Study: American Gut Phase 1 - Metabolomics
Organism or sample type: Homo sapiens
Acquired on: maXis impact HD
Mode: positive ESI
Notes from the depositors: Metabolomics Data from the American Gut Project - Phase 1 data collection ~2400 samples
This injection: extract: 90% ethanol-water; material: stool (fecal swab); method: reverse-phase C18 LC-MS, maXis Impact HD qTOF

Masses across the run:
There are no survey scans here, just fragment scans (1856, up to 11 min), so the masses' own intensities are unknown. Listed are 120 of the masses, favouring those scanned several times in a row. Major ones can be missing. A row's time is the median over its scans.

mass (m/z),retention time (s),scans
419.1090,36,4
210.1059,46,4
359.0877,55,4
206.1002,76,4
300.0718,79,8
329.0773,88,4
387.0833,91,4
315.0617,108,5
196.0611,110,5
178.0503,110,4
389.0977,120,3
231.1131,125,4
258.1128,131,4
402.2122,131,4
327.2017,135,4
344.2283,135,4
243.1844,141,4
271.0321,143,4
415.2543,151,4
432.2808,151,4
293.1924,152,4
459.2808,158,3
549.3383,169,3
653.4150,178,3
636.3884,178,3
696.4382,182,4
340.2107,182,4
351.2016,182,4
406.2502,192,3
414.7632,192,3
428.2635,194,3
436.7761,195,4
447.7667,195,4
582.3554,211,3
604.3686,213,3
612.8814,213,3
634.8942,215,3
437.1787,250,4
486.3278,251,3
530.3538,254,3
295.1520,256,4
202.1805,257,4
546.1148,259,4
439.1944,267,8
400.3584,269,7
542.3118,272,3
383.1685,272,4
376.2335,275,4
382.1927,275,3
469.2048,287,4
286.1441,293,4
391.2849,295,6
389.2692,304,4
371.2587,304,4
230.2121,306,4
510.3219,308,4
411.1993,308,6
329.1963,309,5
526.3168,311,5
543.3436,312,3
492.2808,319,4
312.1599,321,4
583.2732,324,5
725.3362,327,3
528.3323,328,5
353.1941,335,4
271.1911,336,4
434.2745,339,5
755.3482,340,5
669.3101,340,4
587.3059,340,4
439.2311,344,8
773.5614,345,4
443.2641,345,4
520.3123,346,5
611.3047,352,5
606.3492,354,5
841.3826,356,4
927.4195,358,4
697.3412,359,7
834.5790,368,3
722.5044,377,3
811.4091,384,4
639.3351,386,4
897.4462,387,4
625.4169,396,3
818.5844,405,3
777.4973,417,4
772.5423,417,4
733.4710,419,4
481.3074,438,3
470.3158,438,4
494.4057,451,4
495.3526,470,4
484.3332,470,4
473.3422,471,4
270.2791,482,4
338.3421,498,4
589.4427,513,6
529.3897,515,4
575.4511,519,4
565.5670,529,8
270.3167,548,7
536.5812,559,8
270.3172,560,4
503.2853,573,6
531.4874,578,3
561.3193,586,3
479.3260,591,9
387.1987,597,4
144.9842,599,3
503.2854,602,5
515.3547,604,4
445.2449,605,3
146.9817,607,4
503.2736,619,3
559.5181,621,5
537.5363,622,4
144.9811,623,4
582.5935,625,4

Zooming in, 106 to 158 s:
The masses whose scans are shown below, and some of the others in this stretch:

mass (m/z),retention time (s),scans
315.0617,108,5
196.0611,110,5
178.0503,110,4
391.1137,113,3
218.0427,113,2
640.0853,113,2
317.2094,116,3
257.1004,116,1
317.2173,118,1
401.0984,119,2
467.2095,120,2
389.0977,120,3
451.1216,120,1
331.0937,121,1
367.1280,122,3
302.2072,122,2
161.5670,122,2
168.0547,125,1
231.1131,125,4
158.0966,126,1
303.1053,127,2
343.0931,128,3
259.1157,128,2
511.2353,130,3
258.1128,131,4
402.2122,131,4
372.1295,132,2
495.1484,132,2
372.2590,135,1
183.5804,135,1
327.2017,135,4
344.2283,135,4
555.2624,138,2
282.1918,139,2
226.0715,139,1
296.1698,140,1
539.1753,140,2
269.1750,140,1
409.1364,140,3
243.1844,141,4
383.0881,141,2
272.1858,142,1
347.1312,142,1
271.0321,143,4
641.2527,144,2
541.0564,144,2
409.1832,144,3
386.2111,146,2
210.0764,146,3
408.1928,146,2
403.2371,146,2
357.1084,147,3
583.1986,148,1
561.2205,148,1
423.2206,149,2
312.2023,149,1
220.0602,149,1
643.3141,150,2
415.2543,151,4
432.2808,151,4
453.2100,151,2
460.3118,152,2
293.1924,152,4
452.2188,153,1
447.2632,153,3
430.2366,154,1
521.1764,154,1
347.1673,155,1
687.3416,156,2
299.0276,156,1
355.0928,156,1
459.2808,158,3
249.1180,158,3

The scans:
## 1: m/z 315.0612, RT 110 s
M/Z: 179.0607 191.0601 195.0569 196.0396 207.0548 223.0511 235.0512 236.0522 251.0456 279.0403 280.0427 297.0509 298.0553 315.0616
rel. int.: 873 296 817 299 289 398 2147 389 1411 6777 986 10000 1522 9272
C15H11N2O6+; most likely C15H10N2O6 as [M+H]+. No structure assigned. Estimated probability 0.99.
Annotated peaks:
  179.0607 = C12H7N2+
  297.0509 = C15H9N2O5+ loss of H2O
  315.0616 = C15H11N2O6+ (precursor)

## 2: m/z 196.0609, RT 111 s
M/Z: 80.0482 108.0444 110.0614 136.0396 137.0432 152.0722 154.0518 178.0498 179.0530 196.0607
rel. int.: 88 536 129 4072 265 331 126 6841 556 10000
Ion formula C9H10NO4+; adduct and structure open. Estimated probability 1.00.
Annotated peaks:
  108.0444 = C6H6NO+ loss of C3H4O3
  136.0396 = C7H6NO2+ loss of C2H4O2
  178.0498 = C9H8NO3+ loss of H2O
  196.0607 = C9H10NO4+ (precursor)

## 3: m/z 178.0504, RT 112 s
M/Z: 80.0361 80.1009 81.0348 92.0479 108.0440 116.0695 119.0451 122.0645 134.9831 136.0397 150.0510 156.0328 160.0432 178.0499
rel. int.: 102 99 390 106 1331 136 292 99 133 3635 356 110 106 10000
C9H8NO3+; most likely C9H7NO3 as [M+H]+. No structure assigned. A better scan would help confirm this. Estimated probability 0.71.
Annotated peaks:
  108.0440 = C6H6NO+ loss of C3H2O2
  136.0397 = C7H6NO2+ loss of C2H2O
  178.0499 = C9H8NO3+ (precursor)

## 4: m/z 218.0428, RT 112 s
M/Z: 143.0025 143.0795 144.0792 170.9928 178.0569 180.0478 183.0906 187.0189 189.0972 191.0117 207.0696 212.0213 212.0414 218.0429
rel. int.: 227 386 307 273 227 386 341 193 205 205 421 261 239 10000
Ion formula C9H9NNaO4+; adduct and structure open. Another ion of the same compound would help confirm this.

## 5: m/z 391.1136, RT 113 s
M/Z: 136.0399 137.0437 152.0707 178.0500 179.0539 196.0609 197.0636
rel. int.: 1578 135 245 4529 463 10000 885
Ion formula C18H19N2O8+; adduct and structure open. Estimated probability 1.00. Class: Benzene and substituted derivatives.
Annotated peaks:
  136.0399 = C7H6NO2+
  178.0500 = C9H8NO3+
  196.0609 = C9H10NO4+

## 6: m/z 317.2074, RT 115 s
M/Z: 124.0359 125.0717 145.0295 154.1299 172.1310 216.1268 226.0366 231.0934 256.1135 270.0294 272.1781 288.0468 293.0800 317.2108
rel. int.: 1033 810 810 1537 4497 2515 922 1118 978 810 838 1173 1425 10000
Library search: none. Formula: undetermined. Fragments with one fitting formula: 125.0717 C6H9N2O+.

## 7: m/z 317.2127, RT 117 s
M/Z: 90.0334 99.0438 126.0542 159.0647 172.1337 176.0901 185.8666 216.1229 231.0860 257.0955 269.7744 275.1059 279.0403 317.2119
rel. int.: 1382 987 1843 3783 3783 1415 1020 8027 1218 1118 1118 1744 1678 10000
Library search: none. Formula: undetermined. Fragments with one fitting formula: 90.0334 C6H4N+.

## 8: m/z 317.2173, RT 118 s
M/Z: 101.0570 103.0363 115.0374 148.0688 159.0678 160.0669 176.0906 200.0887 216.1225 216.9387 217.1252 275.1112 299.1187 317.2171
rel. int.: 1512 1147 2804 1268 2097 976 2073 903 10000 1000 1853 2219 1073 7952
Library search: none. Formula: undetermined.

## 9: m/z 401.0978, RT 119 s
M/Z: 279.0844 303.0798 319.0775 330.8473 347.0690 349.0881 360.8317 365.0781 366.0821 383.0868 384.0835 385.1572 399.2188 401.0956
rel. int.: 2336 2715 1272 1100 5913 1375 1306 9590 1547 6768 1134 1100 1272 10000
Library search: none. Formula: undetermined. Precursor loses H2O to 383.0868, 2 H2O to 365.0781.

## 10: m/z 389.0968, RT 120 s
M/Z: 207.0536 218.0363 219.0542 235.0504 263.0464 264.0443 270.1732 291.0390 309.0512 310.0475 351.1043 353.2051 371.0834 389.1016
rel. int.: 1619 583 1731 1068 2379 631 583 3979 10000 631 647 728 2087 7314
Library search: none. Formula: undetermined.

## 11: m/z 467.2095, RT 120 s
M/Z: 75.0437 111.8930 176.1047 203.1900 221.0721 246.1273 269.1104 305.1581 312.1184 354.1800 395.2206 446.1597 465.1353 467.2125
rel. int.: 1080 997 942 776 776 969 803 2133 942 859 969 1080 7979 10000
Best ion formula, uncertain: C18H36NaO12+. Another ion of the same compound would help confirm this.

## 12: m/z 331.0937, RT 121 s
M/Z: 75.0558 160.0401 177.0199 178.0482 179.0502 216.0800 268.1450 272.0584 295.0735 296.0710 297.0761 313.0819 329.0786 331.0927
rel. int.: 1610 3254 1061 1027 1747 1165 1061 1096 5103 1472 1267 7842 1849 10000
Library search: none. Ranked ion formulas (unconfirmed): C11H20N2NaO6S+ 0.44. Precursor loses 2 H2O to 295.0735. Fragments with one fitting formula: 75.0558 C2H7N2O+.

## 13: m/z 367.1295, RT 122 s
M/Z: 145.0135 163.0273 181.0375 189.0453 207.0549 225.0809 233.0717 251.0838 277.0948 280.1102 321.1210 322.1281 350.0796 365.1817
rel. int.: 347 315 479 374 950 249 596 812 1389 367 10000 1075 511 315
Best ion formula, uncertain: C20H19N2O5+. A better scan would help confirm this.

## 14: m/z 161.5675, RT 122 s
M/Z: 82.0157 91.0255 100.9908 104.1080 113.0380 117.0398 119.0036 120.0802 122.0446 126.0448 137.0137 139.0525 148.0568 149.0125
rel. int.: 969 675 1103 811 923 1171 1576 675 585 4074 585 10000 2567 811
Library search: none. Formula: undetermined.

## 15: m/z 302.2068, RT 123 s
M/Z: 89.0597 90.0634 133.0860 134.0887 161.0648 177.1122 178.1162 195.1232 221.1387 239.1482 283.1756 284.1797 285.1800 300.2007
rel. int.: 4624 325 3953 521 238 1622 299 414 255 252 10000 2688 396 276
Likely magnesium adduct ion: MgC16H31O2Na+. Estimated probability 0.53.

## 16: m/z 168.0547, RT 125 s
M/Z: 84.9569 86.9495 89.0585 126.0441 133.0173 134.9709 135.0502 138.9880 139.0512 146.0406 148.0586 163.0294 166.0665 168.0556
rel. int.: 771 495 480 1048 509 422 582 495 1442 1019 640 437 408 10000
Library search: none. Formula: undetermined. Precursor loses H2O + NH3 to 133.0173, C2H2O to 126.0441.

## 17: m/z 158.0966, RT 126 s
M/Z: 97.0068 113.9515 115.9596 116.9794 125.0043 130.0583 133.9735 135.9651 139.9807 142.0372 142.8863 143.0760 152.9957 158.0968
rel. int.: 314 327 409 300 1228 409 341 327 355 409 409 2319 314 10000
Ion formula C11H12N+; adduct and structure open. A better scan would help confirm this.

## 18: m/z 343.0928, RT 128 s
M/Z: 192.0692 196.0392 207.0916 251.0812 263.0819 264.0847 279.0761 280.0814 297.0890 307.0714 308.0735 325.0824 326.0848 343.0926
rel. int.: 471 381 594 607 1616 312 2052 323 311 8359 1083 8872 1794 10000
C17H15N2O6+; most likely C17H14N2O6 as [M+H]+. No structure assigned. Estimated probability 0.85.
Annotated peaks:
  207.0916 = C14H11N2+
  251.0812 = C15H11N2O2+ loss of C2H4O4
  263.0819 = C16H11N2O2+ loss of CH4O4
  279.0761 = C16H11N2O3+ loss of CH2O2 + H2O
  307.0714 = C17H11N2O4+ loss of 2 H2O
  325.0824 = C17H13N2O5+ loss of H2O
  343.0926 = C17H15N2O6+ (precursor)

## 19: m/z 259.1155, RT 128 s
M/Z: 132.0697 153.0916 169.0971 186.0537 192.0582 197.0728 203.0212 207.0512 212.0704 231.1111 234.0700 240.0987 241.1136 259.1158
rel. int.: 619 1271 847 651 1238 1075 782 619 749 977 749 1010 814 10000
Best ion formula, uncertain: C15H16NO3+. What was isolated is the M+1 isotope of that ion.

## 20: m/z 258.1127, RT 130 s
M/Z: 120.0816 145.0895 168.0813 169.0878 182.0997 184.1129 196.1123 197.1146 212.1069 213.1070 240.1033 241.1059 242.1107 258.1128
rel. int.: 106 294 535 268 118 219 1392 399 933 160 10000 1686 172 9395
C15H16NO3+; most likely C15H15NO3 as [M+H]+. No structure assigned. Estimated probability 0.96.
Annotated peaks:
  168.0813 = C12H10N+ loss of C3H6O3
  196.1123 = C14H14N+ loss of CH2O3
  212.1069 = C14H14NO+ loss of CH2O2
  240.1033 = C15H14NO2+ loss of H2O
  258.1128 = C15H16NO3+ (precursor)

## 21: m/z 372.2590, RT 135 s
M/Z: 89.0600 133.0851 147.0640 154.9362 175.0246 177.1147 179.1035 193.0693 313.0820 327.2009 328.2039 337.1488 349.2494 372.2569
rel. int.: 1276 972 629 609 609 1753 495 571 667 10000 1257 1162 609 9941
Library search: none. Formula: undetermined. Precursor loses C2H7N to 327.2009. Fragments with one fitting formula: 89.0600 C4H9O2+.

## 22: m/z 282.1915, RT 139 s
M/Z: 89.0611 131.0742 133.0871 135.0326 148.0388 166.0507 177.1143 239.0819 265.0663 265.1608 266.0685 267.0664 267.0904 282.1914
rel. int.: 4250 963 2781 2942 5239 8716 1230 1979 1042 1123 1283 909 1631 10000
Best ion formula, uncertain: C12H28NO6+.

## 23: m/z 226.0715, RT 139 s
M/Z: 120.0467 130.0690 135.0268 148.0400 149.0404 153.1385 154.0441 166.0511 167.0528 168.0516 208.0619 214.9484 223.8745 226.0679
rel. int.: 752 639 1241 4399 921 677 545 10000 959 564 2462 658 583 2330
C10H12NO5+; most likely C10H11NO5 as [M+H]+. No structure assigned. Estimated probability 0.84.
Annotated peaks:
  148.0400 = C8H6NO2+ loss of C2H6O3
  166.0511 = C8H8NO3+ loss of C2H4O2

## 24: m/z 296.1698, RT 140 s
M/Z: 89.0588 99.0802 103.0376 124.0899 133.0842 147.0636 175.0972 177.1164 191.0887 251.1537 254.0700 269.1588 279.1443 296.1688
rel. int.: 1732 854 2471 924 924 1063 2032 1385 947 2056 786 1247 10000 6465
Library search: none. Ranked ion formulas (unconfirmed): C12H26NO7+ 0.42. Precursor loses NH3 to 279.1443, HCN to 269.1588.

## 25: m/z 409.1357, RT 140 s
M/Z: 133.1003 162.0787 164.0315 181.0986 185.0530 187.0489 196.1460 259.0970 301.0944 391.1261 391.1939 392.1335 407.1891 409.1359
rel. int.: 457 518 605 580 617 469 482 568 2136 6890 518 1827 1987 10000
Best formula C20H19F3N2O4 as [M+H]+; not identified further.
Annotated peaks:
  181.0986 = C6H14FN2O3+
  187.0489 = C8H6F3N2+
  259.0970 = C15H15O4+
  301.0944 = C17H12F3N2+
  391.1261 = C20H18F3N2O3+ loss of H2O
  392.1335 = C20H19F3N2O3+•
  409.1359 = C20H20F3N2O4+ (precursor)

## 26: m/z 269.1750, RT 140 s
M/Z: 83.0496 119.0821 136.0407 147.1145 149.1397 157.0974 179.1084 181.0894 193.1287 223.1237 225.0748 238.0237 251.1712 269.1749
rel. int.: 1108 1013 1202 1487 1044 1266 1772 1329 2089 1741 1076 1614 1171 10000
Best ion formula, uncertain: C15H25O4+. Much of the strong signal is not assigned to this ion.

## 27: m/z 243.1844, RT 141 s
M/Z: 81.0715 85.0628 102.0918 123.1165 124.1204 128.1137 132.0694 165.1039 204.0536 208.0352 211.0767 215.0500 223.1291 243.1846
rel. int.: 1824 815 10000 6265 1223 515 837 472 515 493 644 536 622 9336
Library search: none. Formula: undetermined. Fragments with one fitting formula: 123.1165 C9H15+.

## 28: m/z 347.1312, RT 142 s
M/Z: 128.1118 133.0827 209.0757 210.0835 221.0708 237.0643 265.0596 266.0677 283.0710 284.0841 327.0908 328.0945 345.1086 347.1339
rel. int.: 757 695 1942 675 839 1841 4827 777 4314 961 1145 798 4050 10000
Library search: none. Formula: undetermined.

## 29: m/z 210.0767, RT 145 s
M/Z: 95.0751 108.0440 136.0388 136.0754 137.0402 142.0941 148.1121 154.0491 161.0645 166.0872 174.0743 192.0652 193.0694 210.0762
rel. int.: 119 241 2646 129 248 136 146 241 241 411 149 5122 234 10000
[M+H]+ of C10H11NO4, probably 2-hydroxy-5-(propanoylamino)benzoic acid, CCC(=O)Nc1ccc(O)c(C(=O)O)c1. Estimated probability 0.74. Class: Benzene and substituted derivatives.
Annotated peaks:
  108.0440 = C6H6NO+
  136.0388 = C7H6NO2+ loss of C3H6O2
  166.0872 = C9H12NO2+ loss of CO2
  192.0652 = C10H10NO3+ loss of H2O
  210.0762 = C10H12NO4+ (precursor)
Candidates for C10H11NO4 [M+H]+, with the chance of each:
  74% 2-hydroxy-5-(propanoylamino)benzoic acid, CCC(=O)Nc1ccc(O)c(C(=O)O)c1
  5% 5-amino-2-hydroxy-3-propanoylbenzoic acid, CCC(=O)c1cc(N)cc(C(=O)O)c1O
  21% none of these

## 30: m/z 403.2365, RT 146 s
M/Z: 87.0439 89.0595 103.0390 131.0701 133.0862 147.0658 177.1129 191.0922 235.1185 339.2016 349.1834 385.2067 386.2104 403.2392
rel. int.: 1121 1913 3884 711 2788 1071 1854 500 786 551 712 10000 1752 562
Likely magnesium adduct ion: MgC14H36N4O6Na+. Estimated probability 0.73.

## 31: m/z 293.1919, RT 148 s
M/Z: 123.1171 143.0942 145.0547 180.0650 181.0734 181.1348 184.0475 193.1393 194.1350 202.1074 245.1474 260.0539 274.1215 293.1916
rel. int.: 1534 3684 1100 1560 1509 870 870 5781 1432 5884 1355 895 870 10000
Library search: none. Formula: undetermined. Fragments with one fitting formula: 123.1171 C9H15+.

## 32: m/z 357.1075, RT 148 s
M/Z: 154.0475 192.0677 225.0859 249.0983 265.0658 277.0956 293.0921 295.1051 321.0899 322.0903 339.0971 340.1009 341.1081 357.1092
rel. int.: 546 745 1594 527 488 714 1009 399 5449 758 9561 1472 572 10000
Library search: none. Formula: undetermined. Precursor loses H2O to 339.0971, CH2O2 + H2O to 293.0921.

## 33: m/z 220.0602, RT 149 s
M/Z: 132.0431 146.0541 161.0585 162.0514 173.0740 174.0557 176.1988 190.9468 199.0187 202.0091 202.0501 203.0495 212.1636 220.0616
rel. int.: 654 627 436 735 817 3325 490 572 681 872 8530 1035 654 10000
C11H10NO4+; most likely C11H9NO4 as [M+H]+. No structure assigned. Estimated probability 0.92.
Annotated peaks:
  174.0557 = C10H8NO2+ loss of CH2O2
  202.0501 = C11H8NO3+ loss of H2O
  220.0616 = C11H10NO4+ (precursor)

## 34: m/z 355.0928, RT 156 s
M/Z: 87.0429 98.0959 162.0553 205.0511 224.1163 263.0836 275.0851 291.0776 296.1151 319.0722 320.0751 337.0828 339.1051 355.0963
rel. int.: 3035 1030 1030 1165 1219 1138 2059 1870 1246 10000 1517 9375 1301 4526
Best ion formula, uncertain: C18H15N2O6+. Estimated probability 0.90.
Annotated peaks:
  162.0553 = C9H8NO2+
  291.0776 = C17H11N2O3+ loss of CH2O2 + H2O
  319.0722 = C18H11N2O4+ loss of 2 H2O
  337.0828 = C18H13N2O5+ loss of H2O
  355.0963 = C18H15N2O6+ (precursor)

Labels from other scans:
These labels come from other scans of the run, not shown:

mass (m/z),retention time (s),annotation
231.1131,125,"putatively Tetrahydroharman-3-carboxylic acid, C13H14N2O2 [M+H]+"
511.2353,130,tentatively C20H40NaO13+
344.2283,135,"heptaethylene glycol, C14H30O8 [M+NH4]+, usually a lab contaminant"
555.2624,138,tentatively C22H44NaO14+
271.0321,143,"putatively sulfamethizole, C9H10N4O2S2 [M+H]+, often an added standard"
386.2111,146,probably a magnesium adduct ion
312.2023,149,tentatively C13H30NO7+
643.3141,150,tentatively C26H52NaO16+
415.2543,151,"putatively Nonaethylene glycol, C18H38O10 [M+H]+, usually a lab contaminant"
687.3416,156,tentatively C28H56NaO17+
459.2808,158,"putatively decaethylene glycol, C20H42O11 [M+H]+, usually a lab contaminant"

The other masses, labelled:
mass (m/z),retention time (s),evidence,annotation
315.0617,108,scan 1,probably C15H10N2O6 [M+H]+
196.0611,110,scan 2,C9H10NO4+
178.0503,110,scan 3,probably C9H7NO3 [M+H]+
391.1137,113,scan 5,C18H19N2O8+
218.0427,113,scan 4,probably C9H9NNaO4+
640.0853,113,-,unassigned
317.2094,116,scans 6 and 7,unassigned
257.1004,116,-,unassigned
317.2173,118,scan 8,unassigned
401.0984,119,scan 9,unassigned
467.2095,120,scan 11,tentatively C18H36NaO12+
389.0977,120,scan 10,unassigned
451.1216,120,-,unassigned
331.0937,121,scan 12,unassigned
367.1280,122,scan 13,tentatively C20H19N2O5+
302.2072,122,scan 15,probably a magnesium adduct ion
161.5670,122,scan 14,unassigned
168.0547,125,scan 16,unassigned
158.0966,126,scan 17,probably C11H12N+
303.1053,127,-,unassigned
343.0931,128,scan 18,probably C17H14N2O6 [M+H]+
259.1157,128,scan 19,perhaps an isotope peak of C15H16NO3+
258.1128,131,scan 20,probably C15H15NO3 [M+H]+
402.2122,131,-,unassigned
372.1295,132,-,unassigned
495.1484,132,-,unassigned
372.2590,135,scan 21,unassigned
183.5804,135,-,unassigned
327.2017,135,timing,"probably [M+H]+ of the molecule that gives 344.2283 (heptaethylene glycol), usually a lab contaminant"
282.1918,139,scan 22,tentatively C12H28NO6+
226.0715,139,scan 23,probably C10H11NO5 [M+H]+
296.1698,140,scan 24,unassigned
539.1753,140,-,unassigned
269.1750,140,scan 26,tentatively C15H25O4+ (the spectrum may be mixed)
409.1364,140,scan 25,probably C20H19F3N2O4 [M+H]+
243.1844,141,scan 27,unassigned
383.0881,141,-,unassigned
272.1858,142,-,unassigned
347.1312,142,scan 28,unassigned
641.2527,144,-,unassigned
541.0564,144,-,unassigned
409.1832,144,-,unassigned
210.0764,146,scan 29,"likely 2-hydroxy-5-(propanoylamino)benzoic acid, C10H11NO4 [M+H]+"
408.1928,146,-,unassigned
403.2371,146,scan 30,probably a magnesium adduct ion
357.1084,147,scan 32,unassigned
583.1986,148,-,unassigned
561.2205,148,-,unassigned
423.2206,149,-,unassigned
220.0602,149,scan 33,probably C11H9NO4 [M+H]+
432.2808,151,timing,"probably [M+NH4]+ of the molecule that gives 415.2543 (putatively Nonaethylene glycol), usually a lab contaminant"
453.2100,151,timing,"probably [M+K]+ of the molecule that gives 415.2543 (putatively Nonaethylene glycol), usually a lab contaminant"
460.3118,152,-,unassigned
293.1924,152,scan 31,unassigned
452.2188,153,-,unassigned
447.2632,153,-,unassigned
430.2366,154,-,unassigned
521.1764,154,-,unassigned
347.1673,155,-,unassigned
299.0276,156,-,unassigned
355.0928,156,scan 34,tentatively C18H15N2O6+
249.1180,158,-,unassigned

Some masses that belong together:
- At 135 s, 2 masses probably come from one molecule, heptaethylene glycol (C14H30O8), usually a lab contaminant: 344.2283 [M+NH4]+ and 327.2017 [M+H]+.
- At 151 s, 3 masses probably come from one molecule, putatively Nonaethylene glycol (C18H38O10), usually a lab contaminant: 415.2543 [M+H]+, 432.2808 [M+NH4]+ and 453.2100 [M+K]+.